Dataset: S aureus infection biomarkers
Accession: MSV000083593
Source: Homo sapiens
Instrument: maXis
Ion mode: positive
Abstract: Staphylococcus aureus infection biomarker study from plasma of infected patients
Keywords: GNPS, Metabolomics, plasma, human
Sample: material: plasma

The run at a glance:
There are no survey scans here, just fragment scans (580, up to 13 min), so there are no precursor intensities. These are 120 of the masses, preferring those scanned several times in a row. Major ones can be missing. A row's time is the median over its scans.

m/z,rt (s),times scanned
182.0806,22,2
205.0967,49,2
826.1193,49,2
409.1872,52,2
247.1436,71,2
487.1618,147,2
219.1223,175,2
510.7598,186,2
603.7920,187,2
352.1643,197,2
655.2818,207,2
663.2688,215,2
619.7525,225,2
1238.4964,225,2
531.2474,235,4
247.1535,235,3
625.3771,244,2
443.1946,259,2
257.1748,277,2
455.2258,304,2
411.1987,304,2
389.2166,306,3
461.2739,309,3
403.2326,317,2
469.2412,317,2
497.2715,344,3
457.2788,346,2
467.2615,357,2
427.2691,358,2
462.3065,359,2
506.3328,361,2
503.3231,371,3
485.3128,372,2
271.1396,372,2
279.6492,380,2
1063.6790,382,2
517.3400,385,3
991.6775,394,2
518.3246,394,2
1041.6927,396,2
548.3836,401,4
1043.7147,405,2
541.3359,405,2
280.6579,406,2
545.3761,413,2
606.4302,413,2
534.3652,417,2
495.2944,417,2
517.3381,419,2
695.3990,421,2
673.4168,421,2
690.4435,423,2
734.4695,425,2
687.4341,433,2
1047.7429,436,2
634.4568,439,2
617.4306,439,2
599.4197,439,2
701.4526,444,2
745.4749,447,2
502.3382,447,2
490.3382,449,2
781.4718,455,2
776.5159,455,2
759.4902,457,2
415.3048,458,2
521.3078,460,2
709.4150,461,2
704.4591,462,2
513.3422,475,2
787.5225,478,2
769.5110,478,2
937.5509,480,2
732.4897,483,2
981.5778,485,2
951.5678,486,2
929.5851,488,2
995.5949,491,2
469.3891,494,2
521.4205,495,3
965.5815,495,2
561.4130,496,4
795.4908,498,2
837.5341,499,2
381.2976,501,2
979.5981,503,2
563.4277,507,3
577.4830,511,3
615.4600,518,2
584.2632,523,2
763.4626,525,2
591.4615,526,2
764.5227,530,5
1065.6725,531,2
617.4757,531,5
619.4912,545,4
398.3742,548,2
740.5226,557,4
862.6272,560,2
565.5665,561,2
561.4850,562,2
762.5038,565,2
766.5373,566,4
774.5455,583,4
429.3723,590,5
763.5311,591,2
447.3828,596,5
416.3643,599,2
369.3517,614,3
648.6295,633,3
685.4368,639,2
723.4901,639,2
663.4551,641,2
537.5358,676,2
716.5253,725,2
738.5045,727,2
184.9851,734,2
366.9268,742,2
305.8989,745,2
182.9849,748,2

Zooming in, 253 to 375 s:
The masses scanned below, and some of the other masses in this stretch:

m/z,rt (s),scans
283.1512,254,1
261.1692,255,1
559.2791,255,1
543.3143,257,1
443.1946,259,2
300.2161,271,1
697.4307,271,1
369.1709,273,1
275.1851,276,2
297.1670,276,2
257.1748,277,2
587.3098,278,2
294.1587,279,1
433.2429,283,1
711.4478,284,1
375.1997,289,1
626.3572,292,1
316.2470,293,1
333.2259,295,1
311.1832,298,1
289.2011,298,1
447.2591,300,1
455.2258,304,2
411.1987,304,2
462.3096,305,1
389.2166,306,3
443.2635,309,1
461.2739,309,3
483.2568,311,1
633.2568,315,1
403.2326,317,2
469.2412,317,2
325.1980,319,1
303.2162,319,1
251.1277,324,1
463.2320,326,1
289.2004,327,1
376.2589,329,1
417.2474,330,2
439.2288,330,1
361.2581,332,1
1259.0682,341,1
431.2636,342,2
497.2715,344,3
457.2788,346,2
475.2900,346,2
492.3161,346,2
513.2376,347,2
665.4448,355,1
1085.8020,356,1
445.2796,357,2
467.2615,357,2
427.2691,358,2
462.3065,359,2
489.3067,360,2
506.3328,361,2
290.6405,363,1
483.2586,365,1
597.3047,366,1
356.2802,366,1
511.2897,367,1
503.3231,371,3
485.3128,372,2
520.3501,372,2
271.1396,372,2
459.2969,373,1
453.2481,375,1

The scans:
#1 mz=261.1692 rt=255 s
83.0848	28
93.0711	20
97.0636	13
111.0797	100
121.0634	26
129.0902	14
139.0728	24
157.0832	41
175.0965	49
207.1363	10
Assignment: Ion formula probably C13H25O5+.
Chance of each structure for C13H24O5 [M+H]+:
8-(5-hydroxypentoxy)-8-oxooctanoic acid, O=C(O)CCCCCCC(=O)OCCCCCO, p=0.13
something else, p=0.87
Peak assignments:
83.0848 C6H11+
93.0711 C7H9+
97.0636 C6H9O+
111.0797 C7H11O+
121.0634 C8H9O+
129.0902 C7H13O2+
175.0965 C8H15O4+
207.1363 C13H19O2+

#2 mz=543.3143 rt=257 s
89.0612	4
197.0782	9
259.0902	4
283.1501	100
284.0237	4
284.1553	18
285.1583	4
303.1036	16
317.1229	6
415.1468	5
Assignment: Ranked ion formulas (unconfirmed): C26H48NaO10+ 0.17.

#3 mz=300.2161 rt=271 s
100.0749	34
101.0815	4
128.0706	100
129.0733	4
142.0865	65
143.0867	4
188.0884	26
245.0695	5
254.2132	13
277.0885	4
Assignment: Ion C16H30NO4+, likely [M+H]+ of C16H29NO4; structure open. Class: Carboxylic acids and derivatives.
Chance of each structure for C16H29NO4 [M+H]+:
4-(2-ethylhexoxy)-4-oxo-2-pyrrolidin-1-ylbutanoic acid, CCCCC(CC)COC(=O)CC(C(=O)O)N1CCCC1, p=0.22
CCCCC(CC)COC(=O)CCN1CCCC1C(=O)O (in silico), p=0.08
something else, p=0.70
Peak assignments:
100.0749 C5H10NO+
128.0706 C6H10NO2+
142.0865 C7H12NO2+
143.0867 C11H11+
254.2132 C15H28NO2+

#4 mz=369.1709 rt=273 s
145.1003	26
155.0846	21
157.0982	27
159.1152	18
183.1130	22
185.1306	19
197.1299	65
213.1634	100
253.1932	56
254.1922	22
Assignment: Likely dehydroepiandrosterone sulfate, CC12CCC3C(CC=C4CC(OS(=O)(=O)O)CCC43C)C1CCC2=O or a close isomer (C19H28O5S, [M+H]+). Class: Steroids and steroid derivatives.
Chance of each structure for C19H28O5S [M+H]+:
dehydroepiandrosterone sulfate, CC12CCC3C(CC=C4CC(OS(=O)(=O)O)CCC43C)C1CCC2=O, p=0.43
CC1CC2C(CC=C3CC(OS(=O)(=O)O)CCC32C)C2CCC(=O)C12, p=0.16
CC12CCC3C(CC=C4CC(OSOOO)CCC43C)C1CCC2=O, p=0.03
something else, p=0.38
Peak assignments:
145.1003 C11H13+
155.0846 C12H11+
159.1152 C12H15+
185.1306 C14H17+
197.1299 C15H17+
213.1634 C16H21+

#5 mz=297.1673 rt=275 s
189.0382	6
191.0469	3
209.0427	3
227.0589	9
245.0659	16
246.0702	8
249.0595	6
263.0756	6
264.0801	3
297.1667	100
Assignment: Composition C14H26NaO5+; not identified further. Another ion of the same compound would help confirm this.

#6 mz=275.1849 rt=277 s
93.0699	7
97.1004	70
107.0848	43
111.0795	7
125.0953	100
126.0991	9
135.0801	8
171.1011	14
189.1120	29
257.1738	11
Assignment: Ion C14H27O5+, likely [M+H]+ of C14H26O5; structure open.
Peak assignments:
93.0699 C7H9+
97.1004 C7H13+
107.0848 C8H11+
111.0795 C7H11O+
125.0953 C8H13O+
135.0801 C9H11O+
171.1011 C9H15O3+
189.1120 C9H17O4+
257.1738 C14H25O4+

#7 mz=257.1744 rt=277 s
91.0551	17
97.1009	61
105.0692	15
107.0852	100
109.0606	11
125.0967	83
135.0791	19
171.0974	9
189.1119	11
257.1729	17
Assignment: Appears at about the same time as scan 6, and the two masses fit one molecule, C14H26O5, as [M+H]+ there and [M+H-H2O]+ here. So this ion is probably C14H25O4+.
Chance of each structure for C14H24O4 [M+H]+:
1,7-dioxacyclohexadecane-8,16-dione, O=C1CCCCCCCC(=O)OCCCCCO1, p=0.26
3,3-dimethyl-1,5-dioxacyclotetradecane-6,14-dione, CC1(C)COC(=O)CCCCCCCC(=O)OC1, p=0.23
something else, p=0.51
Peak assignments:
91.0551 C7H7+
97.1009 C7H13+
105.0692 C8H9+
107.0852 C8H11+
125.0967 C8H13O+
135.0791 C9H11O+
189.1119 C9H17O4+
257.1729 C14H25O4+ precursor

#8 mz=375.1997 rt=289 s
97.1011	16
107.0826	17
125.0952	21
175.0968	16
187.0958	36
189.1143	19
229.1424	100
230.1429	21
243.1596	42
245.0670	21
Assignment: Neutral losses: C5H8O4 to 243.1596, C6H10O4 to 229.1424. Low-mass fragments fit 97.1011 C7H13+.

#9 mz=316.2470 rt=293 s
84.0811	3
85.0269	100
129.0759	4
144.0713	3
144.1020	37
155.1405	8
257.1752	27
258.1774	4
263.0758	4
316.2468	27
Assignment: Fragments are those of a acylcarnitine. Mass fits CAR 10:0, C17H33NO4, as [M+H]+.
Peak assignments:
85.0269 C4H5O2+
144.1020 C7H14NO2+
257.1752 C14H25O4+
316.2468 C17H34NO4+ precursor

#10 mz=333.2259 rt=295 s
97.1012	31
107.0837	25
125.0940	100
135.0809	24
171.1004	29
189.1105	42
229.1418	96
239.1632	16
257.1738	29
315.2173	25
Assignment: Ion C17H33O6+, likely [M+H]+ of C17H32O6; structure open. Class: Fatty Acyls.
Peak assignments:
97.1012 C7H13+
107.0837 C8H11+
125.0940 C8H13O+
135.0809 C9H11O+
171.1004 C9H15O3+
189.1105 C9H17O4+
229.1418 C12H21O4+
239.1632 C14H23O3+
257.1738 C14H25O4+
315.2173 C17H31O5+

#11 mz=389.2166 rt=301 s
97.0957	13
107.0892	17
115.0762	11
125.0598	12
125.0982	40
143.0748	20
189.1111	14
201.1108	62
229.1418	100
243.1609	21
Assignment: Ion C19H33O8+, likely [M+H]+ of C19H32O8; structure open. Class: Fatty Acyls. A better scan would help confirm this.
Chance of each structure for C19H32O8 [M+H]+:
CC(C)(COC(=O)CCCCCCCC(=O)O)COC(=O)CCCC(=O)O (in silico), p=0.15
something else, p=0.85
Peak assignments:
115.0762 C6H11O2+
125.0598 C7H9O2+
189.1111 C9H17O4+
201.1108 C10H17O4+
229.1418 C12H21O4+
243.1609 C13H23O4+

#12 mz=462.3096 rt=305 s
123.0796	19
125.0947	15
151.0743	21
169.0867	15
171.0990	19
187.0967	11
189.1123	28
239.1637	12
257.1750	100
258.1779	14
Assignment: Ranked ion formulas (unconfirmed): C23H44NO8+ 0.08.

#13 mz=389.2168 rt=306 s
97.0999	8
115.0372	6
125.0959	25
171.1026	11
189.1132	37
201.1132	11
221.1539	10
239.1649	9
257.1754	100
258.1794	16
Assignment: Ion C19H33O8+, likely [M+H]+ of C19H32O8; structure open. Class: Fatty Acyls.
Chance of each structure for C19H32O8 [M+H]+:
CC(C)(COC(=O)CCCCCCCC(=O)O)COC(=O)CCCC(=O)O (in silico), p=0.17
something else, p=0.83
Peak assignments:
97.0999 C7H13+
115.0372 C5H7O3+
125.0959 C8H13O+
171.1026 C9H15O3+
189.1132 C9H17O4+
201.1132 C10H17O4+
221.1539 C14H21O2+
239.1649 C14H23O3+
257.1754 C14H25O4+

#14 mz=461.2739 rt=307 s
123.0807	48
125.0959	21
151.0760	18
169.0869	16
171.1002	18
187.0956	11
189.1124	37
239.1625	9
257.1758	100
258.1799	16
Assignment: Ion C23H41O9+, likely [M+H]+ of C23H40O9; structure open. A better scan would help confirm this.
Peak assignments:
123.0807 C8H11O+
125.0959 C8H13O+
151.0760 C9H11O2+
169.0869 C9H13O3+
171.1002 C9H15O3+
187.0956 C9H15O4+
189.1124 C9H17O4+
239.1625 C14H23O3+
257.1758 C14H25O4+

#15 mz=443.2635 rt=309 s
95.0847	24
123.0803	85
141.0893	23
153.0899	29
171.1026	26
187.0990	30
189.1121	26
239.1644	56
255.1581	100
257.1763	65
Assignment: Comes out with scan 14, and the two masses fit one molecule, C23H40O9, as [M+H]+ there and [M+H-H2O]+ here. So this ion is probably C23H39O8+.
Peak assignments:
95.0847 C7H11+
123.0803 C8H11O+
141.0893 C8H13O2+
153.0899 C9H13O2+
171.1026 C9H15O3+
189.1121 C9H17O4+
239.1644 C14H23O3+
255.1581 C14H23O4+
257.1763 C14H25O4+

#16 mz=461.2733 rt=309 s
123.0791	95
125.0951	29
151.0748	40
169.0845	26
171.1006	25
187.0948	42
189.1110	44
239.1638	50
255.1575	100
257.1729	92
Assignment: Ion C23H41O9+, likely [M+H]+ of C23H40O9; structure open.
Peak assignments:
123.0791 C8H11O+
125.0951 C8H13O+
151.0748 C9H11O2+
169.0845 C9H13O3+
171.1006 C9H15O3+
187.0948 C9H15O4+
189.1110 C9H17O4+
239.1638 C14H23O3+
255.1575 C14H23O4+
257.1729 C14H25O4+

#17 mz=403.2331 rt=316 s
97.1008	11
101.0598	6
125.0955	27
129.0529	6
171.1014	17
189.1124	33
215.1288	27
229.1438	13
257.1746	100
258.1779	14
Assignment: Ion C20H35O8+, likely [M+H]+ of C20H34O8; structure open.
Chance of each structure for C20H34O8 [M+H]+:
CC(C)(COC(=O)CCCCCCCC(=O)O)COC(=O)CCCCC(=O)O (in silico), p=0.18
something else, p=0.82
Peak assignments:
97.1008 C7H13+
101.0598 C5H9O2+
125.0955 C8H13O+
129.0529 C6H9O3+
171.1014 C9H15O3+
189.1124 C9H17O4+
215.1288 C11H19O4+
229.1438 C12H21O4+
257.1746 C14H25O4+

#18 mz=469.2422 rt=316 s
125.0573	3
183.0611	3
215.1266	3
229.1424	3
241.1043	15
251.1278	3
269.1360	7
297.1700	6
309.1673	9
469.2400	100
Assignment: Ranked ion formulas (unconfirmed): C22H38NaO9+ 0.08.

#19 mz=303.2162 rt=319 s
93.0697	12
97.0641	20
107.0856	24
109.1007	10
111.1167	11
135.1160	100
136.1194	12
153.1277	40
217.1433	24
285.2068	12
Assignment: Ion C16H31O5+, likely [M+H]+ of C16H30O5; structure open. Class: Hydroxy acids and derivatives.
Chance of each structure for C16H30O5 [M+H]+:
CC(C)(CO)COC(=O)CCCCCCCCCC(=O)O (in silico), p=0.17
something else, p=0.83
Peak assignments:
93.0697 C7H9+
97.0641 C6H9O+
107.0856 C8H11+
109.1007 C8H13+
111.1167 C8H15+
135.1160 C10H15+
153.1277 C10H17O+
217.1433 C11H21O4+
285.2068 C16H29O4+

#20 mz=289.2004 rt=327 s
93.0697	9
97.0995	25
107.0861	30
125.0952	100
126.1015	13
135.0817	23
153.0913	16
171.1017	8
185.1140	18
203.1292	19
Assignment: Ion C15H29O5+, likely [M+H]+ of C15H28O5; structure open. Class: Fatty Acyls.
Chance of each structure for C15H28O5 [M+H]+:
COC(=O)CCCCCCCC(=O)OCC(C)(C)CO (in silico), p=0.11
something else, p=0.89
Peak assignments:
93.0697 C7H9+
97.0995 C7H13+
107.0861 C8H11+
125.0952 C8H13O+
135.0817 C9H11O+
153.0913 C9H13O2+
171.1017 C9H15O3+
203.1292 C10H19O4+

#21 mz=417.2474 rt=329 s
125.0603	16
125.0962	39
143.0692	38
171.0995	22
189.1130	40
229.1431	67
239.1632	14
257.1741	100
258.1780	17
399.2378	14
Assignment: Ion C21H37O8+, likely [M+H]+ of C21H36O8; structure open.
Chance of each structure for C21H36O8 [M+H]+:
CC(C)(COC(=O)CCCCCCCC(=O)O)COC(=O)CCCCCC(=O)O (in silico), p=0.18
something else, p=0.82
Peak assignments:
125.0603 C7H9O2+
125.0962 C8H13O+
143.0692 C7H11O3+
171.0995 C9H15O3+
189.1130 C9H17O4+
229.1431 C12H21O4+
239.1632 C14H23O3+
257.1741 C14H25O4+
399.2378 C21H35O7+

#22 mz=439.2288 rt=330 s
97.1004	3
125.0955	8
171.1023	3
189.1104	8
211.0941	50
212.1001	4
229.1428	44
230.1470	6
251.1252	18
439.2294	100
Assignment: Elutes with scan 21, and the two masses fit one molecule, C21H36O8, as [M+H]+ there and [M+Na]+ here. The ion is then C21H36NaO8+.
Chance of each structure for C21H36O8 [M+Na]+:
9-[2-(8-carboxyoctanoyloxy)propoxy]-9-oxononanoic acid, CC(COC(=O)CCCCCCCC(=O)O)OC(=O)CCCCCCCC(=O)O, p=0.50
O=C(O)CCCCCCCC(=O)OCCCOC(=O)CCCCCCCC(=O)O (in silico), p=0.03
something else, p=0.47
Peak assignments:
97.1004 C7H13+
125.0955 C8H13O+
171.1023 C9H15O3+
189.1104 C9H17O4+
439.2294 C21H36NaO8+ precursor

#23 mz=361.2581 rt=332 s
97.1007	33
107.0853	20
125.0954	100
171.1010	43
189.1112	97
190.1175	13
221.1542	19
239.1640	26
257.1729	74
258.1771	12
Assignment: Ion C19H37O6+, likely [M+H]+ of C19H36O6; structure open. Class: Fatty Acyls.
Chance of each structure for C19H36O6 [M+H]+:
CC(C)(CO)COC(=O)CCCCCCCC(=O)OCC(C)(C)CO (in silico), p=0.08
bis(5-hydroxypentyl) nonanedioate, O=C(CCCCCCCC(=O)OCCCCCO)OCCCCCO, p=0.07
something else, p=0.85
Peak assignments:
97.1007 C7H13+
107.0853 C8H11+
125.0954 C8H13O+
171.1010 C9H15O3+
189.1112 C9H17O4+
257.1729 C14H25O4+

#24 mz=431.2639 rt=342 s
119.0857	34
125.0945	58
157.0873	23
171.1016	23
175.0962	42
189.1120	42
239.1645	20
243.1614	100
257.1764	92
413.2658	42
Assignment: Ion C22H39O8+, likely [M+H]+ of C22H38O8; structure open.
Chance of each structure for C22H38O8 [M+H]+:
CC(C)(COC(=O)CCCCCCCC(=O)O)COC(=O)CCCCCCC(=O)O (in silico), p=0.19
something else, p=0.81
Peak assignments:
119.0857 C9H11+
125.0945 C8H13O+
171.1016 C9H15O3+
175.0962 C8H15O4+
189.1120 C9H17O4+
239.1645 C14H23O3+
257.1764 C14H25O4+

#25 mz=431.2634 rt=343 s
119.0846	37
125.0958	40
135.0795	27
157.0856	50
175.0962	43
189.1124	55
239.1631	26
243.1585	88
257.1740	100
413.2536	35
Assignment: Ion C22H39O8+, likely [M+H]+ of C22H38O8; structure open.
Chance of each structure for C22H38O8 [M+H]+:
CC(C)(COC(=O)CCCCCCCC(=O)O)COC(=O)CCCCCCC(=O)O (in silico), p=0.19
something else, p=0.81
Peak assignments:
119.0846 C9H11+
125.0958 C8H13O+
135.0795 C9H11O+
157.0856 C8H13O3+
175.0962 C8H15O4+
189.1124 C9H17O4+
239.1631 C14H23O3+
243.1585 C13H23O4+
257.1740 C14H25O4+
413.2536 C22H37O7+

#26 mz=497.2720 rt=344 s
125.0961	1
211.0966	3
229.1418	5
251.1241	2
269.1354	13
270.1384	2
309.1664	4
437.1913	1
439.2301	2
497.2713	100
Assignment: Ion C24H42NaO9+, likely [M+Na]+ of C24H42O9; structure open. Another ion of the same compound would help confirm this.
Peak assignments:
125.0961 C8H13O+
211.0966 C11H15O4+
497.2713 C24H42NaO9+ precursor

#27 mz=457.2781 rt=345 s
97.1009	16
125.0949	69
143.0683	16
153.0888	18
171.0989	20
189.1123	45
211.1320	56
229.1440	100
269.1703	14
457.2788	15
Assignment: Composition C24H41O8+; not identified further.
Peak assignments:
97.1009 C7H13+
125.0949 C8H13O+
143.0683 C7H11O3+
153.0888 C9H13O2+
171.0989 C9H15O3+
189.1123 C9H17O4+
211.1320 C12H19O3+
229.1440 C12H21O4+
457.2788 C24H41O8+ precursor

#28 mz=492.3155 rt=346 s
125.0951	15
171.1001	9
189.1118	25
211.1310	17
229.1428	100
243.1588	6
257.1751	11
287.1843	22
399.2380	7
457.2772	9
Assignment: Comes out with scan 26, and together they fit one molecule, C24H42O9, as [M+Na]+ there and [M+NH4]+ here. The ion is then C24H46NO9+.
Peak assignments:
125.0951 C8H13O+
171.1001 C9H15O3+
189.1118 C9H17O4+
211.1310 C12H19O3+
229.1428 C12H21O4+
243.1588 C13H23O4+
257.1751 C14H25O4+
287.1843 C15H27O5+
399.2380 C21H35O7+
457.2772 C24H41O8+

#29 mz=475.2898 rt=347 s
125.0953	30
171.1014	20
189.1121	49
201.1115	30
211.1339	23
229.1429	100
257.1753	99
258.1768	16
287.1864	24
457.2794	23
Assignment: Comes out with scan 26, and the two masses fit one molecule, C24H42O9, as [M+Na]+ there and [M+H]+ here. The ion is then C24H43O9+.
Peak assignments:
125.0953 C8H13O+
171.1014 C9H15O3+
189.1121 C9H17O4+
201.1115 C10H17O4+
211.1339 C12H19O3+
229.1429 C12H21O4+
257.1753 C14H25O4+
287.1864 C15H27O5+
457.2794 C24H41O8+

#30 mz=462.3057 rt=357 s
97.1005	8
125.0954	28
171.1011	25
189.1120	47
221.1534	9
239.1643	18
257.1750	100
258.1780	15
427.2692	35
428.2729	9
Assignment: Ion C23H44NO8+, likely [M+NH4]+ of C23H40O8; structure open.
Chance of each structure for C23H40O8 [M+NH4]+:
CC(C)(COC(=O)CCCCCCCC(=O)O)COC(=O)CCCCCCCC(=O)O (in silico), p=0.14
something else, p=0.86
Peak assignments:
97.1005 C7H13+
125.0954 C8H13O+
171.1011 C9H15O3+
189.1120 C9H17O4+
221.1534 C14H21O2+
239.1643 C14H23O3+
257.1750 C14H25O4+
427.2692 C23H39O7+

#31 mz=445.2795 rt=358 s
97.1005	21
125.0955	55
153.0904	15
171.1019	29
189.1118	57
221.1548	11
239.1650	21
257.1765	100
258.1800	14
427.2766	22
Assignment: Appears at about the same time as scan 30, and the two masses fit one molecule, C23H40O8, as [M+NH4]+ there and [M+H]+ here. The ion is then C23H41O8+.
Chance of each structure for C23H40O8 [M+H]+:
CC(C)(COC(=O)CCCCCCCC(=O)O)COC(=O)CCCCCCCC(=O)O (in silico), p=0.14
O=C(O)CCCCCCCC(=O)OCCCCCOC(=O)CCCCCCCC(=O)O (in silico), p=0.04
something else, p=0.82
Peak assignments:
97.1005 C7H13+
125.0955 C8H13O+
153.0904 C9H13O2+
171.1019 C9H15O3+
189.1118 C9H17O4+
221.1548 C14H21O2+
239.1650 C14H23O3+
257.1765 C14H25O4+

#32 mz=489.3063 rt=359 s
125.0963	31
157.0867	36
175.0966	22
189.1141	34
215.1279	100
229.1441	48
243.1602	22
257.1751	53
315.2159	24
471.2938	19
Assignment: Ion C25H45O9+, likely [M+H]+ of C25H44O9; structure open.
Peak assignments:
125.0963 C8H13O+
157.0867 C8H13O3+
175.0966 C8H15O4+
215.1279 C11H19O4+
229.1441 C12H21O4+
243.1602 C13H23O4+
257.1751 C14H25O4+
315.2159 C17H31O5+
471.2938 C25H43O8+

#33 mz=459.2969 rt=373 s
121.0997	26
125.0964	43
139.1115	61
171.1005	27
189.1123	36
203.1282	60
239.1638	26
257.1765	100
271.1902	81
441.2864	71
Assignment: Ion C24H43O8+, likely [M+H]+ of C24H42O8; structure open.
Chance of each structure for C24H42O8 [M+H]+:
COC(=O)CCCCCCCC(=O)OCC(C)(C)COC(=O)CCCCCCCC(=O)O (in silico), p=0.19
something else, p=0.81
Peak assignments:
121.0997 C9H13+
125.0964 C8H13O+
139.1115 C9H15O+
171.1005 C9H15O3+
189.1123 C9H17O4+
203.1282 C10H19O4+
239.1638 C14H23O3+
257.1765 C14H25O4+
271.1902 C15H27O4+
441.2864 C24H41O7+

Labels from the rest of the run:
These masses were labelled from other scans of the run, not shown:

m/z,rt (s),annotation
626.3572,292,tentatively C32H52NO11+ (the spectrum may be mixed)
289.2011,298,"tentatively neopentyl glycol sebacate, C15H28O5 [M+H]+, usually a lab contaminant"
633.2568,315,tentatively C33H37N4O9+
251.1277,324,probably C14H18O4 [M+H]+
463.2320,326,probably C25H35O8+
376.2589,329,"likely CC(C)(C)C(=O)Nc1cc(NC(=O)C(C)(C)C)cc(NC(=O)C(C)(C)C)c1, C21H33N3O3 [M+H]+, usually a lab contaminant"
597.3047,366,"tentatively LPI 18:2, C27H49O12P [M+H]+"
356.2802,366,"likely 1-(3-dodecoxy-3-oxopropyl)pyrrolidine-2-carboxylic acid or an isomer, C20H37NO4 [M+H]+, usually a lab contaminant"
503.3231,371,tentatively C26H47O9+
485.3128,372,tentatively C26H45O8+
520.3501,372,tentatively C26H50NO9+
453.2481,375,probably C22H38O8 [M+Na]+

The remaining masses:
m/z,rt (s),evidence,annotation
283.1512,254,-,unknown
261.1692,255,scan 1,tentatively C13H25O5+
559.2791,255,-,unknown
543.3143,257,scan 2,unknown
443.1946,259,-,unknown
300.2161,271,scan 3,probably C16H29NO4 [M+H]+
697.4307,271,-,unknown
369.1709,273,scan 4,"likely dehydroepiandrosterone sulfate or an isomer, C19H28O5S [M+H]+"
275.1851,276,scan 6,probably C14H26O5 [M+H]+
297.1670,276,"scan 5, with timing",probably [M+Na]+ of the molecule that gives 275.1851 (C14H26O5)
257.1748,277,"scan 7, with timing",probably [M+H-H2O]+ of the molecule that gives 275.1851 (C14H26O5)
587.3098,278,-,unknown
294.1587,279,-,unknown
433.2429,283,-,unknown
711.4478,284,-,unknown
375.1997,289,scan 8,unknown
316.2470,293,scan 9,"CAR 10:0, C17H33NO4 [M+H]+"
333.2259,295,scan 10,probably C17H32O6 [M+H]+
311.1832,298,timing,"probably [M+Na]+ of the molecule that gives 289.2011 (tentatively neopentyl glycol sebacate), usually a lab contaminant"
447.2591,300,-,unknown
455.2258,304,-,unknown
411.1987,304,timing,probably [M+Na]+ of the molecule that gives 389.2166 (C19H32O8)
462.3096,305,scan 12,unknown
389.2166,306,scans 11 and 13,probably C19H32O8 [M+H]+
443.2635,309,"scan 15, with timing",probably [M+H-H2O]+ of the molecule that gives 461.2739 (C23H40O9)
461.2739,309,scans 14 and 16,probably C23H40O9 [M+H]+
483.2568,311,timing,probably [M+Na]+ of the molecule that gives 461.2739 (C23H40O9)
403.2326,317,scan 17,probably C20H34O8 [M+H]+
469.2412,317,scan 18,unknown
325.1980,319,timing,probably [M+Na]+ of the molecule that gives 303.2162 (C16H30O5)
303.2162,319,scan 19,probably C16H30O5 [M+H]+
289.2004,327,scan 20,probably C15H28O5 [M+H]+
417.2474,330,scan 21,probably C21H36O8 [M+H]+
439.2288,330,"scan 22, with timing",probably [M+Na]+ of the molecule that gives 417.2474 (C21H36O8)
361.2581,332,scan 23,probably C19H36O6 [M+H]+
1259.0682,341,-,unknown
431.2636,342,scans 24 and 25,probably C22H38O8 [M+H]+
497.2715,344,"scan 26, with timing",probably [M+Na]+ of the molecule that gives 492.3161 (C24H42O9)
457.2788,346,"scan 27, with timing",probably [M+H-H2O]+ of the molecule that gives 492.3161 (C24H42O9)
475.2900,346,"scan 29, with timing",probably [M+H]+ of the molecule that gives 492.3161 (C24H42O9)
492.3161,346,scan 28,probably C24H42O9 [M+NH4]+
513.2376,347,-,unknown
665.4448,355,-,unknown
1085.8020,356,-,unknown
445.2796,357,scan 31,probably C23H40O8 [M+H]+
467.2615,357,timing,probably [M+Na]+ of the molecule that gives 445.2796 (C23H40O8)
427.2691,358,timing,probably [M+H-H2O]+ of the molecule that gives 445.2796 (C23H40O8)
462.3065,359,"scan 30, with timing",probably [M+NH4]+ of the molecule that gives 445.2796 (C23H40O8)
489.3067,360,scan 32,probably C25H44O9 [M+H]+
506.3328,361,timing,probably [M+NH4]+ of the molecule that gives 489.3067 (C25H44O9)
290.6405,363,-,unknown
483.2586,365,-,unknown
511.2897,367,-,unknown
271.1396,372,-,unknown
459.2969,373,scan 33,probably C24H42O8 [M+H]+

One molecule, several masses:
- At 276 s, 3 masses probably come from one molecule, C14H26O5: 275.1851 [M+H]+, 297.1670 [M+Na]+ and 257.1748 [M+H-H2O]+.
- At 298 s, 2 masses probably come from one molecule, tentatively neopentyl glycol sebacate (C15H28O5), usually a lab contaminant: 289.2011 [M+H]+ and 311.1832 [M+Na]+.
- At 306 s, 2 masses probably come from one molecule, C19H32O8: 389.2166 [M+H]+ and 411.1987 [M+Na]+.
- At 309 s, 3 masses probably come from one molecule, C23H40O9: 461.2739 [M+H]+, 483.2568 [M+Na]+ and 443.2635 [M+H-H2O]+.
- At 319 s, 2 masses probably come from one molecule, C16H30O5: 303.2162 [M+H]+ and 325.1980 [M+Na]+.
- At 330 s, 2 masses probably come from one molecule, C21H36O8: 417.2474 [M+H]+ and 439.2288 [M+Na]+.
- At 346 s, 4 masses probably come from one molecule, C24H42O9: 492.3161 [M+NH4]+, 475.2900 [M+H]+, 497.2715 [M+Na]+ and 457.2788 [M+H-H2O]+.
- At 357 s, 4 masses probably come from one molecule, C23H40O8: 445.2796 [M+H]+, 467.2615 [M+Na]+, 462.3065 [M+NH4]+ and 427.2691 [M+H-H2O]+.
- At 360 s, 2 masses probably come from one molecule, C25H44O9: 489.3067 [M+H]+ and 506.3328 [M+NH4]+.